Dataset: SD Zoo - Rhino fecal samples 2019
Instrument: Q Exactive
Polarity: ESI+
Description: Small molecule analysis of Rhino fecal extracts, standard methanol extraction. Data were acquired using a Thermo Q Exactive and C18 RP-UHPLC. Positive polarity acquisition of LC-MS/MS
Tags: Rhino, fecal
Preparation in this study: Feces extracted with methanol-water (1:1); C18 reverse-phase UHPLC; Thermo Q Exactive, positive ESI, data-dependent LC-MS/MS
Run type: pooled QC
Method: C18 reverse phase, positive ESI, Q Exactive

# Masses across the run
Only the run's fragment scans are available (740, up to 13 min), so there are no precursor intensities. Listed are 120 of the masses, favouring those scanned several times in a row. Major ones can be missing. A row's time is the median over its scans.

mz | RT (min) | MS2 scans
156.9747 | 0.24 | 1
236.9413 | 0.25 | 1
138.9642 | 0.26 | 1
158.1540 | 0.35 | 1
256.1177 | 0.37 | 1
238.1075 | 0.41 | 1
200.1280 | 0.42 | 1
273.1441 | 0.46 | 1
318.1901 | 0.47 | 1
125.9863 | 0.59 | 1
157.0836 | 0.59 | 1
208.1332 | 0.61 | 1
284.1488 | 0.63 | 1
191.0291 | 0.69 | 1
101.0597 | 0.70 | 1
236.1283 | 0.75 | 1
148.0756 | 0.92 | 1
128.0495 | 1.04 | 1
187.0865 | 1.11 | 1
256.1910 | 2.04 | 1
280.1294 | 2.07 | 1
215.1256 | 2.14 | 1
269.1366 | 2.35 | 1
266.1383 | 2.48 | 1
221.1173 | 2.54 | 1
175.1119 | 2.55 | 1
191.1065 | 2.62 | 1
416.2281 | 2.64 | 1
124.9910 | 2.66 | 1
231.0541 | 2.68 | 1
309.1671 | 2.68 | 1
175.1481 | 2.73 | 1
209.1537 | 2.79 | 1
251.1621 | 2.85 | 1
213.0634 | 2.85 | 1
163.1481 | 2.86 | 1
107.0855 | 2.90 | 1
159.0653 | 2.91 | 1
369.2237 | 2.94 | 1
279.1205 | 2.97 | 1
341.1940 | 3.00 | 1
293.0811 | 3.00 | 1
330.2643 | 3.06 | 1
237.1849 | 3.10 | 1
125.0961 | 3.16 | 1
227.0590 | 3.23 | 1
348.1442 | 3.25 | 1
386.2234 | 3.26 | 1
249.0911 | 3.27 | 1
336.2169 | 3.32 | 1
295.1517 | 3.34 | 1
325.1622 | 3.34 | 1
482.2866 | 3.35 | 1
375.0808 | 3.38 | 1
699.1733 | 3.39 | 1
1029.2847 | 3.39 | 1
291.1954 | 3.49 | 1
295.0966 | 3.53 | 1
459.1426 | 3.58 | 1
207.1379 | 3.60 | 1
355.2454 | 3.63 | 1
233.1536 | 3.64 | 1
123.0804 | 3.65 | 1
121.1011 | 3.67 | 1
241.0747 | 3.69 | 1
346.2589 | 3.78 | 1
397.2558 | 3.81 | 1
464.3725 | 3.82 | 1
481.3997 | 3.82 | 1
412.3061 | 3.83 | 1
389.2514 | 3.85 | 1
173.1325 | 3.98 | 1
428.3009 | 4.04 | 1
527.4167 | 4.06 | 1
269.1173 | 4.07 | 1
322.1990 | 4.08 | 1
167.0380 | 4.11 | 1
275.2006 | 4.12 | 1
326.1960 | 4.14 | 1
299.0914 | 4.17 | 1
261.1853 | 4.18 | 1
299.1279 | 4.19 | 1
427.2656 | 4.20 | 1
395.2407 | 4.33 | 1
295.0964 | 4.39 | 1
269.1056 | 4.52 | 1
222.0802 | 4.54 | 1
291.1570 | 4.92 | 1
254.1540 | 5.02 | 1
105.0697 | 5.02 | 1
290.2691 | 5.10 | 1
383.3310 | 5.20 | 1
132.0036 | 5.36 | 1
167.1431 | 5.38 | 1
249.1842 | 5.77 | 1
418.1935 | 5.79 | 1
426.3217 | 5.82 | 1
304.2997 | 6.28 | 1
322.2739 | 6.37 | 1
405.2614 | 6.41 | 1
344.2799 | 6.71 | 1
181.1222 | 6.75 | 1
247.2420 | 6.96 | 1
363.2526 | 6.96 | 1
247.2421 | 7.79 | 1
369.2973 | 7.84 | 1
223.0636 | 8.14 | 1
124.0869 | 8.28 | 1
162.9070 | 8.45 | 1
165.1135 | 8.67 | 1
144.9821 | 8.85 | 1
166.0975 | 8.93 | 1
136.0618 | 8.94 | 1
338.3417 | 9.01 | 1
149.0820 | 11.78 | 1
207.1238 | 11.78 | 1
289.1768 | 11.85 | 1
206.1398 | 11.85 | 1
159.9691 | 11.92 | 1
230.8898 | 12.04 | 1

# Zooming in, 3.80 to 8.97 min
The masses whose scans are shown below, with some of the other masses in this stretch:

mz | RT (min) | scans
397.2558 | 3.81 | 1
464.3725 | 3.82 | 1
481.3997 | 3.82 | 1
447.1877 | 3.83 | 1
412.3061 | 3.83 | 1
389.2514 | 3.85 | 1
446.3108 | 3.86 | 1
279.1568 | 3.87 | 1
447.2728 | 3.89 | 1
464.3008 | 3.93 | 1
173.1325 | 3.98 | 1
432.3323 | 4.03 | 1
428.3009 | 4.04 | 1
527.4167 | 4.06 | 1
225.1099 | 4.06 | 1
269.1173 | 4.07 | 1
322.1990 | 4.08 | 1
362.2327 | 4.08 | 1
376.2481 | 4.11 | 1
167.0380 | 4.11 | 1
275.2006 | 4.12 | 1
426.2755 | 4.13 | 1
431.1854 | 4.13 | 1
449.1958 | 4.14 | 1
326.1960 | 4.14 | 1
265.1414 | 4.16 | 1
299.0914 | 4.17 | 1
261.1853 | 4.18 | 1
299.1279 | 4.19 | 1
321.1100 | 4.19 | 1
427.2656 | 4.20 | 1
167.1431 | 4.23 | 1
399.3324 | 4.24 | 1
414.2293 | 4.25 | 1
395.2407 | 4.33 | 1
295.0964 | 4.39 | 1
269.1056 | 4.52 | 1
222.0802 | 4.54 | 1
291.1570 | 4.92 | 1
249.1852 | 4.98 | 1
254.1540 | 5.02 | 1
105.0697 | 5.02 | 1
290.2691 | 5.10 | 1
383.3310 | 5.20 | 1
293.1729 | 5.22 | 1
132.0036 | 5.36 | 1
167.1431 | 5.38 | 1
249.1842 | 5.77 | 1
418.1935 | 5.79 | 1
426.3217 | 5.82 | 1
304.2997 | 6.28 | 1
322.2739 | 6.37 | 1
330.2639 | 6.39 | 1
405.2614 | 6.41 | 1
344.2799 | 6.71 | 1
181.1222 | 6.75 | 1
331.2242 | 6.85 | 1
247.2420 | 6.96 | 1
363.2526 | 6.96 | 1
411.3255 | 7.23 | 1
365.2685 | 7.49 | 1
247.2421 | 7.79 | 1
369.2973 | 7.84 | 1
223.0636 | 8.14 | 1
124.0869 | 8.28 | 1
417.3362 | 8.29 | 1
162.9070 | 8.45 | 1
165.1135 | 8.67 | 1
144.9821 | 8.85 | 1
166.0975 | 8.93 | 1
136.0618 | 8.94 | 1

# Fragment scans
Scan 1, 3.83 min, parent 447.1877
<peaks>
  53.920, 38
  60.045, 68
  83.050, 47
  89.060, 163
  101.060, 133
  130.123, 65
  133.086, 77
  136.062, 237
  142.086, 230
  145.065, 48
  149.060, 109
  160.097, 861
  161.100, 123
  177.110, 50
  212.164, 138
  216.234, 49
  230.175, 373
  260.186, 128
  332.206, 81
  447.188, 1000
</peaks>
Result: Ion formula probably C24H28N2NaO5+. This scan alone may not settle the call. Estimated probability 0.67.
Peak assignments: 60.045: C2H6NO+; 83.050: C5H7O+; 101.060: C5H9O2+; 130.123: C7H16NO+; 136.062: C7H8N2O+•; 142.086: C7H12NO2+; 145.065: C10H9O+; 149.060: C9H9O2+; 160.097: C7H14NO3+; 212.164: C12H22NO2+; 447.188: precursor

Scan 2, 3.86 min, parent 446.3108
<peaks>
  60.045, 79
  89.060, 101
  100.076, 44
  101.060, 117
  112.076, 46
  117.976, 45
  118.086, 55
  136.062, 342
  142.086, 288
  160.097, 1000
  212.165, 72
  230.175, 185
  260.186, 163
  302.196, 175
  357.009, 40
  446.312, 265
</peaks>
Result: Ion formula probably C23H44NO7+. Estimated probability 0.54.
Peak assignments: 60.045: C2H6NO+; 89.060: C4H9O2+; 100.076: C5H10NO+; 101.060: C5H9O2+; 112.076: C6H10NO+; 118.086: C5H12NO2+; 142.086: C7H12NO2+; 160.097: C7H14NO3+; 212.165: C12H22NO2+; 230.175: C12H24NO3+; 260.186: C13H26NO4+; 302.196: C15H28NO5+; 446.312: precursor
Structure candidates for C23H43NO7 [M+H]+, most likely first: 0.33 CCC1CCC(C)C(OC2C(C)CC(C)C(OC3OCC(C)(O)C(NC)C3O)C2O)O1; 0.67 not listed

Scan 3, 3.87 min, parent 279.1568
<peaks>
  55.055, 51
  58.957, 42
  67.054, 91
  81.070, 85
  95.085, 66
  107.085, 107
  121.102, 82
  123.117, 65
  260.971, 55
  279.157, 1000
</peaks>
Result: Ion formula probably C14H24NaO4+. This scan alone may not settle the call. Estimated probability 0.68.
Peak assignments: 55.055: C4H7+; 67.054: C5H7+; 81.070: C6H9+; 95.085: C7H11+; 107.085: C8H11+; 121.102: C9H13+; 123.117: C9H15+; 279.157: precursor

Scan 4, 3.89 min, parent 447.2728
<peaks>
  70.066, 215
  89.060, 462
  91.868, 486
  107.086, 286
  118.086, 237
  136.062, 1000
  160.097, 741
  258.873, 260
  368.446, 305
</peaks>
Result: Fragments with one fitting formula: 160.097 C7H14NO3+, 136.062 C5H6N5+, 118.086 C5H12NO2+, 107.086 C8H11+, 89.060 C4H9O2+. Possible markers: 136.062 (protonated adenine), 89.060 (polyethylene glycol unit).

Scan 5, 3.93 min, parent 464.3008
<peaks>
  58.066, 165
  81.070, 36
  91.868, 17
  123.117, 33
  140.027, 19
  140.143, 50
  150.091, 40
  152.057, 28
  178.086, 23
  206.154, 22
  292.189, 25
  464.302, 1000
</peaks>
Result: Formula candidates: C26H42NO6+ 0.85. The first would be C26H41NO6 as [M+H]+. Assuming C26H42NO6+: assigned product ions: 206.154 C13H20NO+, 178.086 C10H12NO2+, 150.091 C9H12NO+, 140.143 C9H18N+, 123.117 C9H15+, 81.070 C6H9+, 58.066 C3H8N+.

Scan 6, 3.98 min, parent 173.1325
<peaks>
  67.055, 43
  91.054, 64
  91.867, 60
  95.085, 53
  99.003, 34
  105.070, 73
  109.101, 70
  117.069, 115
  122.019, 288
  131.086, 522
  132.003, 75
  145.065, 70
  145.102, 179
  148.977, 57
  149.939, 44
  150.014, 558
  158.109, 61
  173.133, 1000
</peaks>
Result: The ion is C13H17+.

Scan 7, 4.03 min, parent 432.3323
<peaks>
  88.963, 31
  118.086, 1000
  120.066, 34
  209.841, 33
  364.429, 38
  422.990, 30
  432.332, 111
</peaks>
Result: Ion formula probably C23H46NO6+. This ion alone may not settle the call. Estimated probability 0.62.
Peak assignments: 118.086: C5H12NO2+; 432.332: precursor

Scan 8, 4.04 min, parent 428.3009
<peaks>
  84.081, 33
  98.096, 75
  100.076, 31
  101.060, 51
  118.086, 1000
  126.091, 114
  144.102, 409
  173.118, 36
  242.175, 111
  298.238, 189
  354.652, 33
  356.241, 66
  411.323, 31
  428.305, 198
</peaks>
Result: Ion formula probably C23H42NO6+. This scan alone may not settle the call. Estimated probability 0.77.
Peak assignments: 98.096: C6H12N+; 101.060: C5H9O2+; 118.086: C5H12NO2+; 126.091: C7H12NO+; 144.102: C7H14NO2+; 242.175: C13H24NO3+; 298.238: C17H32NO3+; 428.305: precursor

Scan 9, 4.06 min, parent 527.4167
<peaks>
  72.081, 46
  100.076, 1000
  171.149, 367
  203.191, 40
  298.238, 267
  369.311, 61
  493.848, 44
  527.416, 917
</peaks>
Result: Formula candidates: C28H55N4O5+ 0.69. The first would be C28H54N4O5 as [M+H]+. Assuming C28H55N4O5+: assigned ions: 369.311 C21H41N2O3+, 298.238 C17H32NO3+, 171.149 C9H19N2O+, 100.076 C5H10NO+, 72.081 C4H10N+.

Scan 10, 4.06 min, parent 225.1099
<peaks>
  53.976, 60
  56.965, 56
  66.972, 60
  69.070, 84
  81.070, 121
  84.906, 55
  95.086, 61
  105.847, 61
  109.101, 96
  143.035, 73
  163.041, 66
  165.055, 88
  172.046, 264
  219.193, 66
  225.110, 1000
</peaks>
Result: The ion is C10H18NaO4+. This ion alone may not settle the call.

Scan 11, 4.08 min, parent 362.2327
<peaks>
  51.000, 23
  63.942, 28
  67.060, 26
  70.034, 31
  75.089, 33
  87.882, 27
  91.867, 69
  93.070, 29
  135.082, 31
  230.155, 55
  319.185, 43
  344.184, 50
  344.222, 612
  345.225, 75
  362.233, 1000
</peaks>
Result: The ion is C21H32NO4+. This scan alone may not settle the call. Estimated probability 0.91.
Peak assignments: 93.070: C7H9+; 230.155: C15H20NO+; 344.222: C21H30NO3+; 362.233: precursor

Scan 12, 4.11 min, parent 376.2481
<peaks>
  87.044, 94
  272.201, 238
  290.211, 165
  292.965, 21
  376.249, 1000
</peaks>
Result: Ion formula probably C22H34NO4+. Estimated probability 0.70.
Peak assignments: 87.044: C4H7O2+; 272.201: C18H26NO+; 290.211: C18H28NO2+; 376.249: precursor

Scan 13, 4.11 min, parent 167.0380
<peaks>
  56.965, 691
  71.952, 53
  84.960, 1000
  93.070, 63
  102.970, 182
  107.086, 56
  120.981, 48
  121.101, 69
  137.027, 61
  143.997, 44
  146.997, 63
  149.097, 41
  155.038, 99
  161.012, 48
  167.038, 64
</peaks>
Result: Likely calcium adduct ion: CaC7H11O2+. Estimated probability 0.51.

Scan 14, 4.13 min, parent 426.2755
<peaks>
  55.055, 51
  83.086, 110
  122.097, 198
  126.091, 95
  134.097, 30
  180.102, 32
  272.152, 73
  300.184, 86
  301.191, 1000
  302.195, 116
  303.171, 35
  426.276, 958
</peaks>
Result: Ion formula probably C25H36N3O3+. Estimated probability 0.69.
Peak assignments: 55.055: C4H7+; 83.086: C6H11+; 122.097: C8H12N+; 126.091: C7H12NO+; 301.191: C18H25N2O2+; 426.276: precursor

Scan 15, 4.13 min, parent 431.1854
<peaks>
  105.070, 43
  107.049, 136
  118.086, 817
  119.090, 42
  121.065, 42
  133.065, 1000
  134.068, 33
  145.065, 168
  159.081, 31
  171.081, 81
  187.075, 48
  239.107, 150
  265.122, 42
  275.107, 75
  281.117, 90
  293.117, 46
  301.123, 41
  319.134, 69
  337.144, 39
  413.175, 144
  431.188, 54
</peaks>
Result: The ion is C27H27O5+. This scan alone may not settle the call. Estimated probability 0.92.
Peak assignments: 105.070: C8H9+; 107.049: C7H7O+; 121.065: C8H9O+; 133.065: C9H9O+; 145.065: C10H9O+; 171.081: C12H11O+; 187.075: C12H11O2+; 239.107: C16H15O2+; 265.122: C18H17O2+; 275.107: C19H15O2+; 281.117: C18H17O3+; 293.117: C19H17O3+; 301.123: C21H17O2+; 413.175: C27H25O4+; 431.188: precursor

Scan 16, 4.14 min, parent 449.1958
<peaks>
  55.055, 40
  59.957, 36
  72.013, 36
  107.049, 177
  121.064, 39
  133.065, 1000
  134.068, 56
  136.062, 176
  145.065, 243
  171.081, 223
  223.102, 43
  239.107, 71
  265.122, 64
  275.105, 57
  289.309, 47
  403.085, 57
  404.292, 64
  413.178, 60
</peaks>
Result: Likely formula C27H28O6 ([M+H]+, ion C27H29O6+). Estimated probability 0.88.
Peak assignments: 107.049: C7H7O+; 133.065: C9H9O+; 145.065: C10H9O+; 171.081: C12H11O+; 239.107: C16H15O2+; 265.122: C18H17O2+

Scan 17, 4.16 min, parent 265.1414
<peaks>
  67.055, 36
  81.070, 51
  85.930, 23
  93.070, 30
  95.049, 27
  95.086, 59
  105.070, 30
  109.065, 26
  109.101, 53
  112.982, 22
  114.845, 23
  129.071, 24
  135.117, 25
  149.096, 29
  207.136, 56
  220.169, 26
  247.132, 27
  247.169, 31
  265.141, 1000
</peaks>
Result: Ion formula probably C13H22NaO4+. This scan alone may not settle the call. Estimated probability 0.71.
Peak assignments: 67.055: C5H7+; 81.070: C6H9+; 93.070: C7H9+; 95.049: C6H7O+; 95.086: C7H11+; 105.070: C8H9+; 109.065: C7H9O+; 109.101: C8H13+; 129.071: C10H9+; 135.117: C10H15+; 149.096: C10H13O+; 207.136: C11H20NaO2+; 265.141: precursor
Structure candidates for C13H22O4 [M+Na]+, most likely first: 0.09 methyl 2-acetyloxy-1-butylcyclopentane-1-carboxylate, CCCCC1(C(=O)OC)CCCC1OC(C)=O; 0.03 COC(=O)C1(CC(C)C)CCCC1OC(C)=O; 0.88 not listed

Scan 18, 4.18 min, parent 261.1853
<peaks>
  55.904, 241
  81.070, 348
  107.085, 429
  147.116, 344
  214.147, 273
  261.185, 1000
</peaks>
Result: The ion is C17H25O2+. This scan alone may not settle the call.

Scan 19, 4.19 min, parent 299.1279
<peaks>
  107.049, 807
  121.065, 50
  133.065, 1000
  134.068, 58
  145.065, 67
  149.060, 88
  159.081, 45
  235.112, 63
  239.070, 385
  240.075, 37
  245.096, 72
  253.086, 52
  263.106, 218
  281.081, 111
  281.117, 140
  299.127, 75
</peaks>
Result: Level 2: Enterolactone | C18H18O4 | [M+H]+ | O=C1OCC(Cc2cccc(O)c2)C1Cc1cccc(O)c1 No standard was run, so an isomer is possible.
Peak assignments: 107.049: C7H7O+ from *Cc1cccc(O)c1; 121.065: C8H9O+; 133.065: C9H9O+; 145.065: C10H9O+; 149.060: C9H9O2+; 159.081: C11H11O+; 235.112: C17H15O+; 245.096: C18H13O+; 263.106: C18H15O2+; 281.117: C18H17O3+; 299.127: precursor

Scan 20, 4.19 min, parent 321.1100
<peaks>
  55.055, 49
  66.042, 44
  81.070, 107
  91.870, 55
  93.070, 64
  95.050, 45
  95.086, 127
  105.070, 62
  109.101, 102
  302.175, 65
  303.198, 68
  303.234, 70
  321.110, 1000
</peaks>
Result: Elutes with scan 19, and together they fit one molecule, C18H18O4, as [M+H]+ there and [M+Na]+ here. That would make the ion C18H18NaO4+.
Peak assignments: 55.055: C4H7+; 81.070: C6H9+; 93.070: C7H9+; 95.050: C6H7O+; 95.086: C7H11+; 105.070: C8H9+; 109.101: C8H13+; 321.110: precursor

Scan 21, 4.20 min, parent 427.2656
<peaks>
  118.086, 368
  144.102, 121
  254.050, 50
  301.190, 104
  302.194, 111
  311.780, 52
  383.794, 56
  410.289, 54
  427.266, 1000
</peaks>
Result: Fragments with one fitting formula: 144.102 C7H14NO2+, 118.086 C5H12NO2+.

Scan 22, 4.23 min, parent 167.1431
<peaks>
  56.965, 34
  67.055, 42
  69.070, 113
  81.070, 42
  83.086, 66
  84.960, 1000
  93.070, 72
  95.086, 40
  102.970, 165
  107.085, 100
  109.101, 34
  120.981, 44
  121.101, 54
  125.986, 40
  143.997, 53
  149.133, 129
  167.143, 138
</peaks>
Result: The ion is C11H19O+. Much of the strong signal is not assigned to this ion.

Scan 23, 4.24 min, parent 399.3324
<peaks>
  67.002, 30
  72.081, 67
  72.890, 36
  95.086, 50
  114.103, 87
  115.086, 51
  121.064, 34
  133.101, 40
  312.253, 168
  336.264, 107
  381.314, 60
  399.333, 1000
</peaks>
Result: Likely formula C21H42N4O3 ([M+H]+, ion C21H43N4O3+). This scan alone may not settle the call. Estimated probability 0.83.
Peak assignments: 72.081: C4H10N+; 95.086: C7H11+; 114.103: C5H12N3+; 115.086: C5H11N2O+; 121.064: C6H7N3+•; 133.101: C10H13+; 312.253: C18H34NO3+; 336.264: C19H34N3O2+; 399.333: precursor

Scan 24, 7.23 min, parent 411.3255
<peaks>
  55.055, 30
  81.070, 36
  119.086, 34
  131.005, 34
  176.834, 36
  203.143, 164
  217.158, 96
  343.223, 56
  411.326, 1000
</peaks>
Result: The ion is C28H43O2+. Estimated probability 0.99.
Peak assignments: 55.055: C4H7+; 81.070: C6H9+; 119.086: C9H11+; 203.143: C14H19O+; 411.326: precursor

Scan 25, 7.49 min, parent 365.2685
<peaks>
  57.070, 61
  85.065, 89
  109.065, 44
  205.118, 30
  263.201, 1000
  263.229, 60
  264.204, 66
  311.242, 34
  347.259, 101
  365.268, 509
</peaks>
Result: The ion is C22H37O4+. Estimated probability 0.95.
Peak assignments: 57.070: C4H9+; 85.065: C5H9O+; 109.065: C7H9O+; 263.201: C17H27O2+; 347.259: C22H35O3+; 365.268: precursor

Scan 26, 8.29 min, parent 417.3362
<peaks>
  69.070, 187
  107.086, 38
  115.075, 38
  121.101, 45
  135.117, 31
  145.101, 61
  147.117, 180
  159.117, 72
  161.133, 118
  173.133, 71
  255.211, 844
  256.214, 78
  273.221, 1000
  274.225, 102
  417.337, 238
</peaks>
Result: [M+H]+ of Tigogenin (C27H44O3); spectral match. CC1CCC2(OC1)OC1CC3C4CCC5CC(O)CCC5(C)C4CCC3(C)C1C2C A positional isomer or stereoisomer could give the same spectrum.
Peak assignments: 69.070: C5H9+; 115.075: C6H11O2+; 121.101: C9H13+; 135.117: C10H15+; 145.101: C11H13+; 147.117: C11H15+; 159.117: C12H15+; 161.133: C12H17+; 173.133: C13H17+; 255.211: C19H27+; 273.221: C19H29O+; 417.337: precursor

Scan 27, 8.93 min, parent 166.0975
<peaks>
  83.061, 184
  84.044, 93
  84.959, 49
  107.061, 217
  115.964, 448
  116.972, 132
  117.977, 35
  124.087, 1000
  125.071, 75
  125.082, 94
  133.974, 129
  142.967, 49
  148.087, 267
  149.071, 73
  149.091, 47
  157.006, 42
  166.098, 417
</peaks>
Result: Likely formula C8H11N3O ([M+H]+, ion C8H12N3O+). Estimated probability 0.94.
Peak assignments: 83.061: C4H7N2+; 84.044: C4H6NO+; 107.061: C6H7N2+; 124.087: C6H10N3+; 125.071: C6H9N2O+; 148.087: C8H10N3+; 149.071: C8H9N2O+; 166.098: precursor

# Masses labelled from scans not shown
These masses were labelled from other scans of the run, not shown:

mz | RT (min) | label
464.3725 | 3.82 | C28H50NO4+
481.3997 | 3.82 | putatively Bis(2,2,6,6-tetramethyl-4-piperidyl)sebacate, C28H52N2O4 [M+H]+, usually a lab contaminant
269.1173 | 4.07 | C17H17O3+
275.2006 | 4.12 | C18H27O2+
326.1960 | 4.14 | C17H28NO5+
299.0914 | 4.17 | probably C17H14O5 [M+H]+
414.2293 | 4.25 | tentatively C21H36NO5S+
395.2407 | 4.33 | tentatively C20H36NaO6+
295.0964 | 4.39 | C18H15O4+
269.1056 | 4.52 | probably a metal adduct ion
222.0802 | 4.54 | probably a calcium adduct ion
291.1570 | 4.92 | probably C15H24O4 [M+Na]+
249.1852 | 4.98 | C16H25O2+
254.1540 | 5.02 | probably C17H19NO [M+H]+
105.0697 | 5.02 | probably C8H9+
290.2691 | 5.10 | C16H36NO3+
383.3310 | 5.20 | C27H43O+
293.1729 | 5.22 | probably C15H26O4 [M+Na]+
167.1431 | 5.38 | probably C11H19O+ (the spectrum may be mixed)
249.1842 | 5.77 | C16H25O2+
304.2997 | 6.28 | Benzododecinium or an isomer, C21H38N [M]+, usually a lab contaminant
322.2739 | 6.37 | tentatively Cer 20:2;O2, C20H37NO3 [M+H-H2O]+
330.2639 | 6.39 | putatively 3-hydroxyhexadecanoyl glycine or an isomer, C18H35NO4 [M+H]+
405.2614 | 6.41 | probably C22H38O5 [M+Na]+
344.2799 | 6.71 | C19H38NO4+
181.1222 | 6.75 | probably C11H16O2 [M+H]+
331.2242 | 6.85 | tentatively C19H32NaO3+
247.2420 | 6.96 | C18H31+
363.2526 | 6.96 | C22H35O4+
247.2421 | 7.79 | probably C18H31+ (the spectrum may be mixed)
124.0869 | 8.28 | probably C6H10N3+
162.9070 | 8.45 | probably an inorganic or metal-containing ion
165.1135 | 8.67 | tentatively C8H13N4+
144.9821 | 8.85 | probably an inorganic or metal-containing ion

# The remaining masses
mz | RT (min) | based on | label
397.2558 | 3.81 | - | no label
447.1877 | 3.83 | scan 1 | tentatively C24H28N2NaO5+
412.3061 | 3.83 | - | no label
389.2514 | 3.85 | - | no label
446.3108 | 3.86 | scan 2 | tentatively C23H44NO7+
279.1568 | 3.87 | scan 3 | tentatively C14H24NaO4+
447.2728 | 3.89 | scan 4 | no label
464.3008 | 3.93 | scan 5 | no label
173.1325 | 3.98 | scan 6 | probably C13H17+
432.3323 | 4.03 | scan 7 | tentatively C23H46NO6+
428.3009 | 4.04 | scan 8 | tentatively C23H42NO6+
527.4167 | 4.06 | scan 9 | no label
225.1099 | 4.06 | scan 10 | probably C10H18NaO4+
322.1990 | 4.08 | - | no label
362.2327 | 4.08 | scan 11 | probably C21H32NO4+
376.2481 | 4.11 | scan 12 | tentatively C22H34NO4+
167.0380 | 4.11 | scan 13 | probably a calcium adduct ion
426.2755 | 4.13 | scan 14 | tentatively C25H36N3O3+
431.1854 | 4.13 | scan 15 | probably C27H27O5+
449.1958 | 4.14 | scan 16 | probably C27H28O6 [M+H]+
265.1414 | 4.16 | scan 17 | tentatively C13H22NaO4+
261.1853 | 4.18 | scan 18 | probably C17H25O2+
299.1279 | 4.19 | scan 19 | putatively Enterolactone, C18H18O4 [M+H]+
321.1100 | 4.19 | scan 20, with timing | probably [M+Na]+ of the molecule that gives 299.1279 (putatively Enterolactone)
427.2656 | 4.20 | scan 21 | no label
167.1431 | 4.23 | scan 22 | probably C11H19O+ (the spectrum may be mixed)
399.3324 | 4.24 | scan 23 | probably C21H42N4O3 [M+H]+
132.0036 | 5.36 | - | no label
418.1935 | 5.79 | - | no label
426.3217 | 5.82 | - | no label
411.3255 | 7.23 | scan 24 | C28H43O2+
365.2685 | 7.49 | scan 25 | C22H37O4+
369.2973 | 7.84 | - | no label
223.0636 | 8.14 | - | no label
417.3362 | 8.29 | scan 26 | putatively Tigogenin, C27H44O3 [M+H]+
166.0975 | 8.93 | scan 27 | probably C8H11N3O [M+H]+
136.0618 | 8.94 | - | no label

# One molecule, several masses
- At 4.19 min, 2 masses probably come from one molecule, putatively Enterolactone (C18H18O4): 299.1279 [M+H]+ and 321.1100 [M+Na]+.